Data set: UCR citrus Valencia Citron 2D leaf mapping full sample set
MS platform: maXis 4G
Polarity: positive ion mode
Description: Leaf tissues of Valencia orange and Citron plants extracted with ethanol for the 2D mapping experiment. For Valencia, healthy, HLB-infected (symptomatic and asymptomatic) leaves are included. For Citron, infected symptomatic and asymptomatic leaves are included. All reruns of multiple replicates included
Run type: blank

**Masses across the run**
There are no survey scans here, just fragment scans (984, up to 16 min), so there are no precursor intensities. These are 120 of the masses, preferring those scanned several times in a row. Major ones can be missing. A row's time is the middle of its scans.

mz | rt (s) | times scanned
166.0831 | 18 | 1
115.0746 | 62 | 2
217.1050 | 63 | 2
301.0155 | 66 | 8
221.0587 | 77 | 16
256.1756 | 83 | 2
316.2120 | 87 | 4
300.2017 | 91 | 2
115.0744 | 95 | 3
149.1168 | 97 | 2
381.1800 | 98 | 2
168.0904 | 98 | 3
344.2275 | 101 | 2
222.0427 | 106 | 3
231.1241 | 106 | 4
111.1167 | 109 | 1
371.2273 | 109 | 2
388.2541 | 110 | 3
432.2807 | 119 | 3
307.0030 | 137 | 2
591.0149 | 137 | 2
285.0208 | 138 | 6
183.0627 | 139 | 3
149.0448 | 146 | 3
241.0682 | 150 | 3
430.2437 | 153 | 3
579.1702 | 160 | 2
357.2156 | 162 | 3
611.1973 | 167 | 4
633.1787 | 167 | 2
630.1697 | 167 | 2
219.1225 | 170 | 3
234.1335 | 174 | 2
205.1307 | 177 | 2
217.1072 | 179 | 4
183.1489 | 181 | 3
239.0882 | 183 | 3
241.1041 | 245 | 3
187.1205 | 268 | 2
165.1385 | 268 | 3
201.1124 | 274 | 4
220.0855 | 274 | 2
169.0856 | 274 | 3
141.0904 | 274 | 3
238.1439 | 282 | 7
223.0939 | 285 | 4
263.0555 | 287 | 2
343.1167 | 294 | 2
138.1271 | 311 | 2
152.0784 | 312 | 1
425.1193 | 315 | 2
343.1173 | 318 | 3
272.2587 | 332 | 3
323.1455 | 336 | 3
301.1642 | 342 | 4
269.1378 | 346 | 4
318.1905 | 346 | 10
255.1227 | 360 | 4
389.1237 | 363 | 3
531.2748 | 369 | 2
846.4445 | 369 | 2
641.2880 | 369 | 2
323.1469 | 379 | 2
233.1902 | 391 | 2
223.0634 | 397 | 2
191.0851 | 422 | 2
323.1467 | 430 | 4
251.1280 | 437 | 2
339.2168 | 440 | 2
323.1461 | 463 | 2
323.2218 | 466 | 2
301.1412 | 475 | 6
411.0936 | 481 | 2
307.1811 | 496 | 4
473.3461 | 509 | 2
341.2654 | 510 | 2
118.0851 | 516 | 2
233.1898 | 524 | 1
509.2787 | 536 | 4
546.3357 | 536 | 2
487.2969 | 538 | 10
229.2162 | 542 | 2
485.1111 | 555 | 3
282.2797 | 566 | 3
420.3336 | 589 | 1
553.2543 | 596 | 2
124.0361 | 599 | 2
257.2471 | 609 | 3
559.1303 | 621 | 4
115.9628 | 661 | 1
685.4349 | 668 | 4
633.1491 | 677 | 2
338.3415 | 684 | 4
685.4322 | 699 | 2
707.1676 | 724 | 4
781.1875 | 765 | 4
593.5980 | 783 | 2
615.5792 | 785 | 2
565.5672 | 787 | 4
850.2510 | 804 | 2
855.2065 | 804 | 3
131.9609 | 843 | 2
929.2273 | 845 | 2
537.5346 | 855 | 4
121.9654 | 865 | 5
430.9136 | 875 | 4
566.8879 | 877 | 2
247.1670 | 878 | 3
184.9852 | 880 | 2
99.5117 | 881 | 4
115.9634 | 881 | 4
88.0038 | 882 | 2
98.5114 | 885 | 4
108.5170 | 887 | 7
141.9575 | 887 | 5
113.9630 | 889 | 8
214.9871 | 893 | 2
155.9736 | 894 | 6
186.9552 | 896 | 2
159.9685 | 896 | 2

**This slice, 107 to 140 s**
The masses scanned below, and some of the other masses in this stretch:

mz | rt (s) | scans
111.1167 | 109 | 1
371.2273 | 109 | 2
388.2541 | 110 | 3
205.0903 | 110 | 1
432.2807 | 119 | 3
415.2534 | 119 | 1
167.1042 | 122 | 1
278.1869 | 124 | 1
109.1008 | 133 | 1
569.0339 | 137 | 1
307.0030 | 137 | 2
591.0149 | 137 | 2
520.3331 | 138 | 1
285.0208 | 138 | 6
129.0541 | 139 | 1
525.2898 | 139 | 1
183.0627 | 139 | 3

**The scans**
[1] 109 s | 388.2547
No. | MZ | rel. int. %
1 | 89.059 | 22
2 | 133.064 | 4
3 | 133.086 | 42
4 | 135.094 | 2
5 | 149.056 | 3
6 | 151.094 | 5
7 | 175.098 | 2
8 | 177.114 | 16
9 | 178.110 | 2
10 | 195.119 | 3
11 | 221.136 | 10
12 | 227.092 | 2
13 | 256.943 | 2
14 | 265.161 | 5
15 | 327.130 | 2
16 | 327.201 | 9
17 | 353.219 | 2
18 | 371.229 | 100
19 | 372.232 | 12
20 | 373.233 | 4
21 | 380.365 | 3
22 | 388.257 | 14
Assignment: [M+NH4]+ of C16H34O9, probably Octaethylene glycol, OCCOCCOCCOCCOCCOCCOCCOCCO. (p = 0.89). Likely class: Organooxygen compounds.
Peak formulas, by exact mass:
89.059 C4H9O2+
133.064 C9H9O+
133.086 C6H13O3+
327.201 C14H31O8+
371.229 C16H35O9+
388.257 C16H38NO9+ (precursor)
Ranked candidates for C16H34O9 [M+NH4]+:
0.89 Octaethylene glycol, OCCOCCOCCOCCOCCOCCOCCOCCO
0.11 other

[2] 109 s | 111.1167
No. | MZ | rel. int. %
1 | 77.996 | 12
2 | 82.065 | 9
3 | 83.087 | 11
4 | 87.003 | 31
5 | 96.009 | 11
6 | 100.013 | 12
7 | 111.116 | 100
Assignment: Best ion formula, uncertain: C8H15+. This scan alone may not settle the call.

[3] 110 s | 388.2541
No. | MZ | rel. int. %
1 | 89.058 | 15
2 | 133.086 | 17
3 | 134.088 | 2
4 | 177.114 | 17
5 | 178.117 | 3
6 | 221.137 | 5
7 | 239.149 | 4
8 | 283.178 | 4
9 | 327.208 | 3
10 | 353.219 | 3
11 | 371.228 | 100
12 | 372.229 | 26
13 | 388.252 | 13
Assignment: [M+NH4]+ of C16H34O9, probably Octaethylene glycol, OCCOCCOCCOCCOCCOCCOCCOCCO. (p = 0.88). Likely class: Organooxygen compounds.
Peak formulas, by exact mass:
89.058 C4H9O2+
133.086 C6H13O3+
371.228 C16H35O9+
388.252 C16H38NO9+ (precursor)
Ranked candidates for C16H34O9 [M+NH4]+:
0.88 Octaethylene glycol, OCCOCCOCCOCCOCCOCCOCCOCCO
0.12 other

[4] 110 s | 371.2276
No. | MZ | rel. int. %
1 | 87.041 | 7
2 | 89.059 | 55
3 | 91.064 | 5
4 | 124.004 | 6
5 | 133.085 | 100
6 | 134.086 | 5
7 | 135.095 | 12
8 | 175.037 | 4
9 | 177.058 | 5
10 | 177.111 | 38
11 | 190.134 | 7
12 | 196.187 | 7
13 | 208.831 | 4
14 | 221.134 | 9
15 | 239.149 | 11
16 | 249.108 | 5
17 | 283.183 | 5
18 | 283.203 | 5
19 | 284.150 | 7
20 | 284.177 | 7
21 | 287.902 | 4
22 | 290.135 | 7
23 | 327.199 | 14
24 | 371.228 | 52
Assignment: Elutes with scan 1, and the two masses fit one molecule, C16H34O9, as [M+NH4]+ there and [M+H]+ here. [M+H]+ of C16H34O9, probably Octaethylene glycol, OCCOCCOCCOCCOCCOCCOCCOCCO. (p = 0.81). Likely class: Organooxygen compounds.
Peak formulas, by exact mass:
89.059 C4H9O2+
133.085 C6H13O3+
177.111 C8H17O4+
239.149 C10H23O6+
327.199 C14H31O8+
371.228 C16H35O9+ (precursor)
Ranked candidates for C16H34O9 [M+H]+:
0.81 Octaethylene glycol, OCCOCCOCCOCCOCCOCCOCCOCCO
0.19 other

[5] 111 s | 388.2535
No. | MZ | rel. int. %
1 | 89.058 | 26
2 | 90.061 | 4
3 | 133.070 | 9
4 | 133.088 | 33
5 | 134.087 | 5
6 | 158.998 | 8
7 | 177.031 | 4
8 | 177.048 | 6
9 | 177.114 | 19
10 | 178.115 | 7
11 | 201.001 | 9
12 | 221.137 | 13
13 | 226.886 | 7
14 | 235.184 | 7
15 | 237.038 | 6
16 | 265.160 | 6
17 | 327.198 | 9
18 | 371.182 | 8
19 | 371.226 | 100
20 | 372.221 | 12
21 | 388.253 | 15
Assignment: Best ion formula, uncertain: C16H38NO9+. This ion alone may not settle the call. (p = 0.60).
Peak formulas, by exact mass:
327.198 C14H31O8+
371.226 C16H35O9+
372.221 C15H34NO9+
388.253 C16H38NO9+ (precursor)

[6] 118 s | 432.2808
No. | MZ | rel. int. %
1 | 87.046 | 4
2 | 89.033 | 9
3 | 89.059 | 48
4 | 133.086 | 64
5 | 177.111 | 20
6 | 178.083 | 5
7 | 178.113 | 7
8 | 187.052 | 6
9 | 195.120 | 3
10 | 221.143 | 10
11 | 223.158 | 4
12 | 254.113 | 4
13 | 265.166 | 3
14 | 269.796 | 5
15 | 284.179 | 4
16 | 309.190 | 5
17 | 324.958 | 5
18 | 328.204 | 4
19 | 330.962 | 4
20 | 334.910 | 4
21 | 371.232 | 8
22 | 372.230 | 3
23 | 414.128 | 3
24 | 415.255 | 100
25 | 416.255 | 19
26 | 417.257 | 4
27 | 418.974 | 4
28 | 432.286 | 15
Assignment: Best ion formula, uncertain: C18H42NO10+. This ion alone may not settle the call. (p = 0.89).
Peak formulas, by exact mass:
89.059 C4H9O2+
133.086 C6H13O3+
177.111 C8H17O4+
415.255 C18H39O10+

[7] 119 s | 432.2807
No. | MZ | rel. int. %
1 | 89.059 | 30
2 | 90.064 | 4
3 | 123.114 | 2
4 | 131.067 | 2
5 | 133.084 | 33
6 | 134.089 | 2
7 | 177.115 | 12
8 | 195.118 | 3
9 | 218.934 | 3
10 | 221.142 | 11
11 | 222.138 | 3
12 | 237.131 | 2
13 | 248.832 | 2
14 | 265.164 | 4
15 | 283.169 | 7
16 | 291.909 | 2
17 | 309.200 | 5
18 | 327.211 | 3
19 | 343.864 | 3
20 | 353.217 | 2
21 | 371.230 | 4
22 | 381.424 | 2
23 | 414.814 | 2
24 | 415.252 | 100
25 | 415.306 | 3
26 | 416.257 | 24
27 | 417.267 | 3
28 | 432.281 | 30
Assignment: [M+NH4]+ of C18H38O10, probably Nonaethylene glycol, OCCOCCOCCOCCOCCOCCOCCOCCOCCO. (p = 0.85). Likely class: Organooxygen compounds.
Peak formulas, by exact mass:
89.059 C4H9O2+
133.084 C6H13O3+
415.252 C18H39O10+
432.281 C18H42NO10+ (precursor)
Ranked candidates for C18H38O10 [M+NH4]+:
0.85 Nonaethylene glycol, OCCOCCOCCOCCOCCOCCOCCOCCOCCO
0.15 other

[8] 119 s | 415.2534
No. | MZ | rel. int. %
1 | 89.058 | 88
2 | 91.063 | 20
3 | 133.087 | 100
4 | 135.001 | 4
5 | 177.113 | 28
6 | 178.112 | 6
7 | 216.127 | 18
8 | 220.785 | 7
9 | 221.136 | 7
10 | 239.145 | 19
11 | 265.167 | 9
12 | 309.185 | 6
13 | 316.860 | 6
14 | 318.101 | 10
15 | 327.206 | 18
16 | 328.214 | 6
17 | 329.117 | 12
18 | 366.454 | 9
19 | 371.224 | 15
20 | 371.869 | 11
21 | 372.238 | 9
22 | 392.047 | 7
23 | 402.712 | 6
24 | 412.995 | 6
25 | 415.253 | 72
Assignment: Elutes with scan 7, and together they fit one molecule, C18H38O10, as [M+NH4]+ there and [M+H]+ here. So this ion is probably C18H39O10+.

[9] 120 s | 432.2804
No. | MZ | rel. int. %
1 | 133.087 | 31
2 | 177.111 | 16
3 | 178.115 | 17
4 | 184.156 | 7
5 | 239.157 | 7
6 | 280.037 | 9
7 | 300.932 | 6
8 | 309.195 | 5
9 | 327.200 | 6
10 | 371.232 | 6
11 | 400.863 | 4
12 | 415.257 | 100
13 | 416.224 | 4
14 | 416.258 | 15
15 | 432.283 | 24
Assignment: Best ion formula, uncertain: C18H42NO10+. This ion alone may not settle the call.

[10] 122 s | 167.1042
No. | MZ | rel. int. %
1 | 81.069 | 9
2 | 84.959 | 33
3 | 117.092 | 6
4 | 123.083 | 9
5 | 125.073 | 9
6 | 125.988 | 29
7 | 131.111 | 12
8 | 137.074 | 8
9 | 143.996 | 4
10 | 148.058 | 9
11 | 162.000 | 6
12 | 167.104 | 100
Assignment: Best ion formula, uncertain: C8H16NaO2+. This scan alone may not settle the call.

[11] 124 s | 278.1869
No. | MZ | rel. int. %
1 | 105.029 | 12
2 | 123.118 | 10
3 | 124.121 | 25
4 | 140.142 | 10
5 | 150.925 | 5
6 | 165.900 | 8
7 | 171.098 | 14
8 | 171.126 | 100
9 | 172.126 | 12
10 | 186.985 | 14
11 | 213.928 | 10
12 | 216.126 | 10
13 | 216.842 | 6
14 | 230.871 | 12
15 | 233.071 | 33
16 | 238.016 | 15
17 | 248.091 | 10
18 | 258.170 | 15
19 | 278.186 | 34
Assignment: Unknown.

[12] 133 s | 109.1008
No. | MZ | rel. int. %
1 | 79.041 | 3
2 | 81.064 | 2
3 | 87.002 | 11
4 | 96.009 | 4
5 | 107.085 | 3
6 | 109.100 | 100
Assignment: Best ion formula, uncertain: C8H13+. This scan alone may not settle the call.

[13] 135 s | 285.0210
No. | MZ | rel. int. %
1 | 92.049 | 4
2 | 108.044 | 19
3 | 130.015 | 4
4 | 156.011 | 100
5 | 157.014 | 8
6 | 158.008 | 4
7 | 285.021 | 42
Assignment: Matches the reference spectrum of Sulfachloropyridazine. Formula C10H9ClN4O2S, ion [M+H]+, structure Nc1ccc(S(=O)(=O)Nc2ccc(Cl)nn2)cc1. The spectrum does not separate it from Sulfaclozine (Nc1ccc(S(=O)(=O)Nc2cncc(Cl)n2)cc1). Belongs to Benzene and substituted derivatives.
Peak formulas, by exact mass:
92.049 C6H6N+
108.044 C6H6NO+
130.015 C4H5ClN3+
156.011 C6H6NO2S+
285.021 C10H10ClN4O2S+ (precursor)

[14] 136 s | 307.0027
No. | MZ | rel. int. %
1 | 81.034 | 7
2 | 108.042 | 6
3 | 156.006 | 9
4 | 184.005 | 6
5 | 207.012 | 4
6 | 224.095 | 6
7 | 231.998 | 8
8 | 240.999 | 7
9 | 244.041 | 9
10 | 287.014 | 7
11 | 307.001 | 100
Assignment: Comes out with scan 13, and the two masses fit one molecule, C10H9ClN4O2S, as [M+H]+ there and [M+Na]+ here. Likely Sulfachloropyridazine, Nc1ccc(S(=O)(=O)Nc2ccc(Cl)nn2)cc1 or a close isomer (C10H9ClN4O2S, [M+Na]+). (p = 0.82). Likely class: Benzene and substituted derivatives. This ion alone may not settle the call.
Peak formulas, by exact mass:
81.034 C5H5O+
108.042 C4H7NNaO+
307.001 C10H9ClN4NaO2S+ (precursor)

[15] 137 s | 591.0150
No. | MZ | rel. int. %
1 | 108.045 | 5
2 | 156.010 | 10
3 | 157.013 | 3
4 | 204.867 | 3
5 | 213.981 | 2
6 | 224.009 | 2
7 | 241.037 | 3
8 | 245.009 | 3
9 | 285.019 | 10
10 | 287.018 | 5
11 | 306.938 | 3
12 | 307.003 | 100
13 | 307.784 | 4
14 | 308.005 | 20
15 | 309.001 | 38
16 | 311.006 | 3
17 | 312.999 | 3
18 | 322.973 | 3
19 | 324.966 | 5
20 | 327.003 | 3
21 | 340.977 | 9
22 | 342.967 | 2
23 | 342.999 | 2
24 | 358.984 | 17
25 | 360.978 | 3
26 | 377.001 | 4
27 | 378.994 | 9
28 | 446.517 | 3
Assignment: Comes out with scan 13, and together they fit one molecule, C10H9ClN4O2S, as [M+H]+ there and [2M+Na]+ here. The ion is then C20H18Cl2N8NaO4S2+.
Peak formulas, by exact mass:
108.045 C6H6NO+

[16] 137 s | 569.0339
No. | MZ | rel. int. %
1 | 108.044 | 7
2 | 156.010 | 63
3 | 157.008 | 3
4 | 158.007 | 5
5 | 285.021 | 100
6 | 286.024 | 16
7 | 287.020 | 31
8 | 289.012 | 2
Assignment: Elutes with scan 13, and together they fit one molecule, C10H9ClN4O2S, as [M+H]+ there and [2M+H]+ here. So this ion is probably C20H19Cl2N8O4S2+.
Peak formulas, by exact mass:
108.044 C6H6NO+

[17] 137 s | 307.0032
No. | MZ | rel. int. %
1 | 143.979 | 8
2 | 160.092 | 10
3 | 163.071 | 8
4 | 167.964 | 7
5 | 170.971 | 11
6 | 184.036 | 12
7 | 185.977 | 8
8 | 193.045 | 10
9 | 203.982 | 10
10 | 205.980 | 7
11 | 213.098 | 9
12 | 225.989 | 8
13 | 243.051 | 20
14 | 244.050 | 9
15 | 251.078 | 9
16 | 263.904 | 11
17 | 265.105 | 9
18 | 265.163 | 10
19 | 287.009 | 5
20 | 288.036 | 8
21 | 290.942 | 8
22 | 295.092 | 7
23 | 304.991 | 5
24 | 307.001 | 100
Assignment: Elutes with scan 13, and together they fit one molecule, C10H9ClN4O2S, as [M+H]+ there and [M+Na]+ here. That would make the ion C10H9ClN4NaO2S+.

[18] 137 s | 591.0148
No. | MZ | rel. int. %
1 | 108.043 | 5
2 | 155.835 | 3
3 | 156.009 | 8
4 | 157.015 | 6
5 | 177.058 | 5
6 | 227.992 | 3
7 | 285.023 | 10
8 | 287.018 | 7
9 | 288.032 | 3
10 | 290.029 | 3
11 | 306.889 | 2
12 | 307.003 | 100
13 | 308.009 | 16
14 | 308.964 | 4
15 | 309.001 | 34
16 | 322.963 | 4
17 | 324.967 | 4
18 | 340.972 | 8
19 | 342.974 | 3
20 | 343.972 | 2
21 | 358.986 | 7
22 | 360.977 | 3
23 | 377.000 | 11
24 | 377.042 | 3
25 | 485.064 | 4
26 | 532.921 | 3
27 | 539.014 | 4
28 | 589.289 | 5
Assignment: Appears at about the same time as scan 13, and together they fit one molecule, C10H9ClN4O2S, as [M+H]+ there and [2M+Na]+ here. That would make the ion C20H18Cl2N8NaO4S2+.

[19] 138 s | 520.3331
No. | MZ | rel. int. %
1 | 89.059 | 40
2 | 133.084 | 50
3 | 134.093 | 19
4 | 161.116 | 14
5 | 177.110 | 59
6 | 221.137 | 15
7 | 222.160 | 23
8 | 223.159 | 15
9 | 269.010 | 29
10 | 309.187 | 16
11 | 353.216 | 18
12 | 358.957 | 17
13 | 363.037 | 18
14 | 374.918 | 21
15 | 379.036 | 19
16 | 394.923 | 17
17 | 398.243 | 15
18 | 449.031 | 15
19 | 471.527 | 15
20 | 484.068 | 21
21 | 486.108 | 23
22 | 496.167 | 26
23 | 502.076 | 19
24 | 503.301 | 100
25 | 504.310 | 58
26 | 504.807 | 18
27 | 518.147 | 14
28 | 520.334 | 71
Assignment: [M+NH4]+ of C22H46O12, probably undecaethylene glycol, OCCOCCOCCOCCOCCOCCOCCOCCOCCOCCOCCO. Much of the strong signal is not assigned to this ion.

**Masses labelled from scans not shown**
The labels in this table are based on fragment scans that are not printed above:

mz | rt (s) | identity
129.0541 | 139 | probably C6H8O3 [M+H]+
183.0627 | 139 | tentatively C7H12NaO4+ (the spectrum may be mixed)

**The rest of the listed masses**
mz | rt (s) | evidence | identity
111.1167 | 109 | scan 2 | tentatively C8H15+
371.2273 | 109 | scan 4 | likely Octaethylene glycol, C16H34O9 [M+H]+, usually a lab contaminant
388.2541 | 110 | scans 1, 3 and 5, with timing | probably [M+NH4]+ of the molecule that gives 371.2273 (likely Octaethylene glycol), usually a lab contaminant
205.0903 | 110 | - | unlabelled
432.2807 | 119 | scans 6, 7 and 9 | likely Nonaethylene glycol, C18H38O10 [M+NH4]+, usually a lab contaminant
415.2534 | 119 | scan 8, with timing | probably [M+H]+ of the molecule that gives 432.2807 (likely Nonaethylene glycol), usually a lab contaminant
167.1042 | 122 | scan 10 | tentatively C8H16NaO2+
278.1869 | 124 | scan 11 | unlabelled
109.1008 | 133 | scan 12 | tentatively C8H13+
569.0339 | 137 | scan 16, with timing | probably [2M+H]+ of the molecule that gives 285.0208 (putatively Sulfachloropyridazine or an isomer), often an added standard
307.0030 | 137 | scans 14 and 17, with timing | probably [M+Na]+ of the molecule that gives 285.0208 (putatively Sulfachloropyridazine or an isomer), often an added standard
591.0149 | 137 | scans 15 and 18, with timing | probably [2M+Na]+ of the molecule that gives 285.0208 (putatively Sulfachloropyridazine or an isomer), often an added standard
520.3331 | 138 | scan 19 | likely undecaethylene glycol, C22H46O12 [M+NH4]+ (the spectrum may be mixed), usually a lab contaminant
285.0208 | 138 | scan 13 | putatively Sulfachloropyridazine or an isomer, C10H9ClN4O2S [M+H]+, often an added standard
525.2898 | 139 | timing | probably [M+Na]+ of the molecule that gives 520.3331 (likely undecaethylene glycol), usually a lab contaminant

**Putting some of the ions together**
- At 109 s, 2 masses probably come from one molecule, likely Octaethylene glycol (C16H34O9), usually a lab contaminant: 371.2273 [M+H]+ and 388.2541 [M+NH4]+.
- At 119 s, 2 masses probably come from one molecule, likely Nonaethylene glycol (C18H38O10), usually a lab contaminant: 432.2807 [M+NH4]+ and 415.2534 [M+H]+.
- At 138 s, 2 masses probably come from one molecule, likely undecaethylene glycol (C22H46O12), usually a lab contaminant: 520.3331 [M+NH4]+ and 525.2898 [M+Na]+.
- At 138 s, 4 masses probably come from one molecule, putatively Sulfachloropyridazine or an isomer (C10H9ClN4O2S), often an added standard: 285.0208 [M+H]+, 307.0030 [M+Na]+, 569.0339 [2M+H]+ and 591.0149 [2M+Na]+.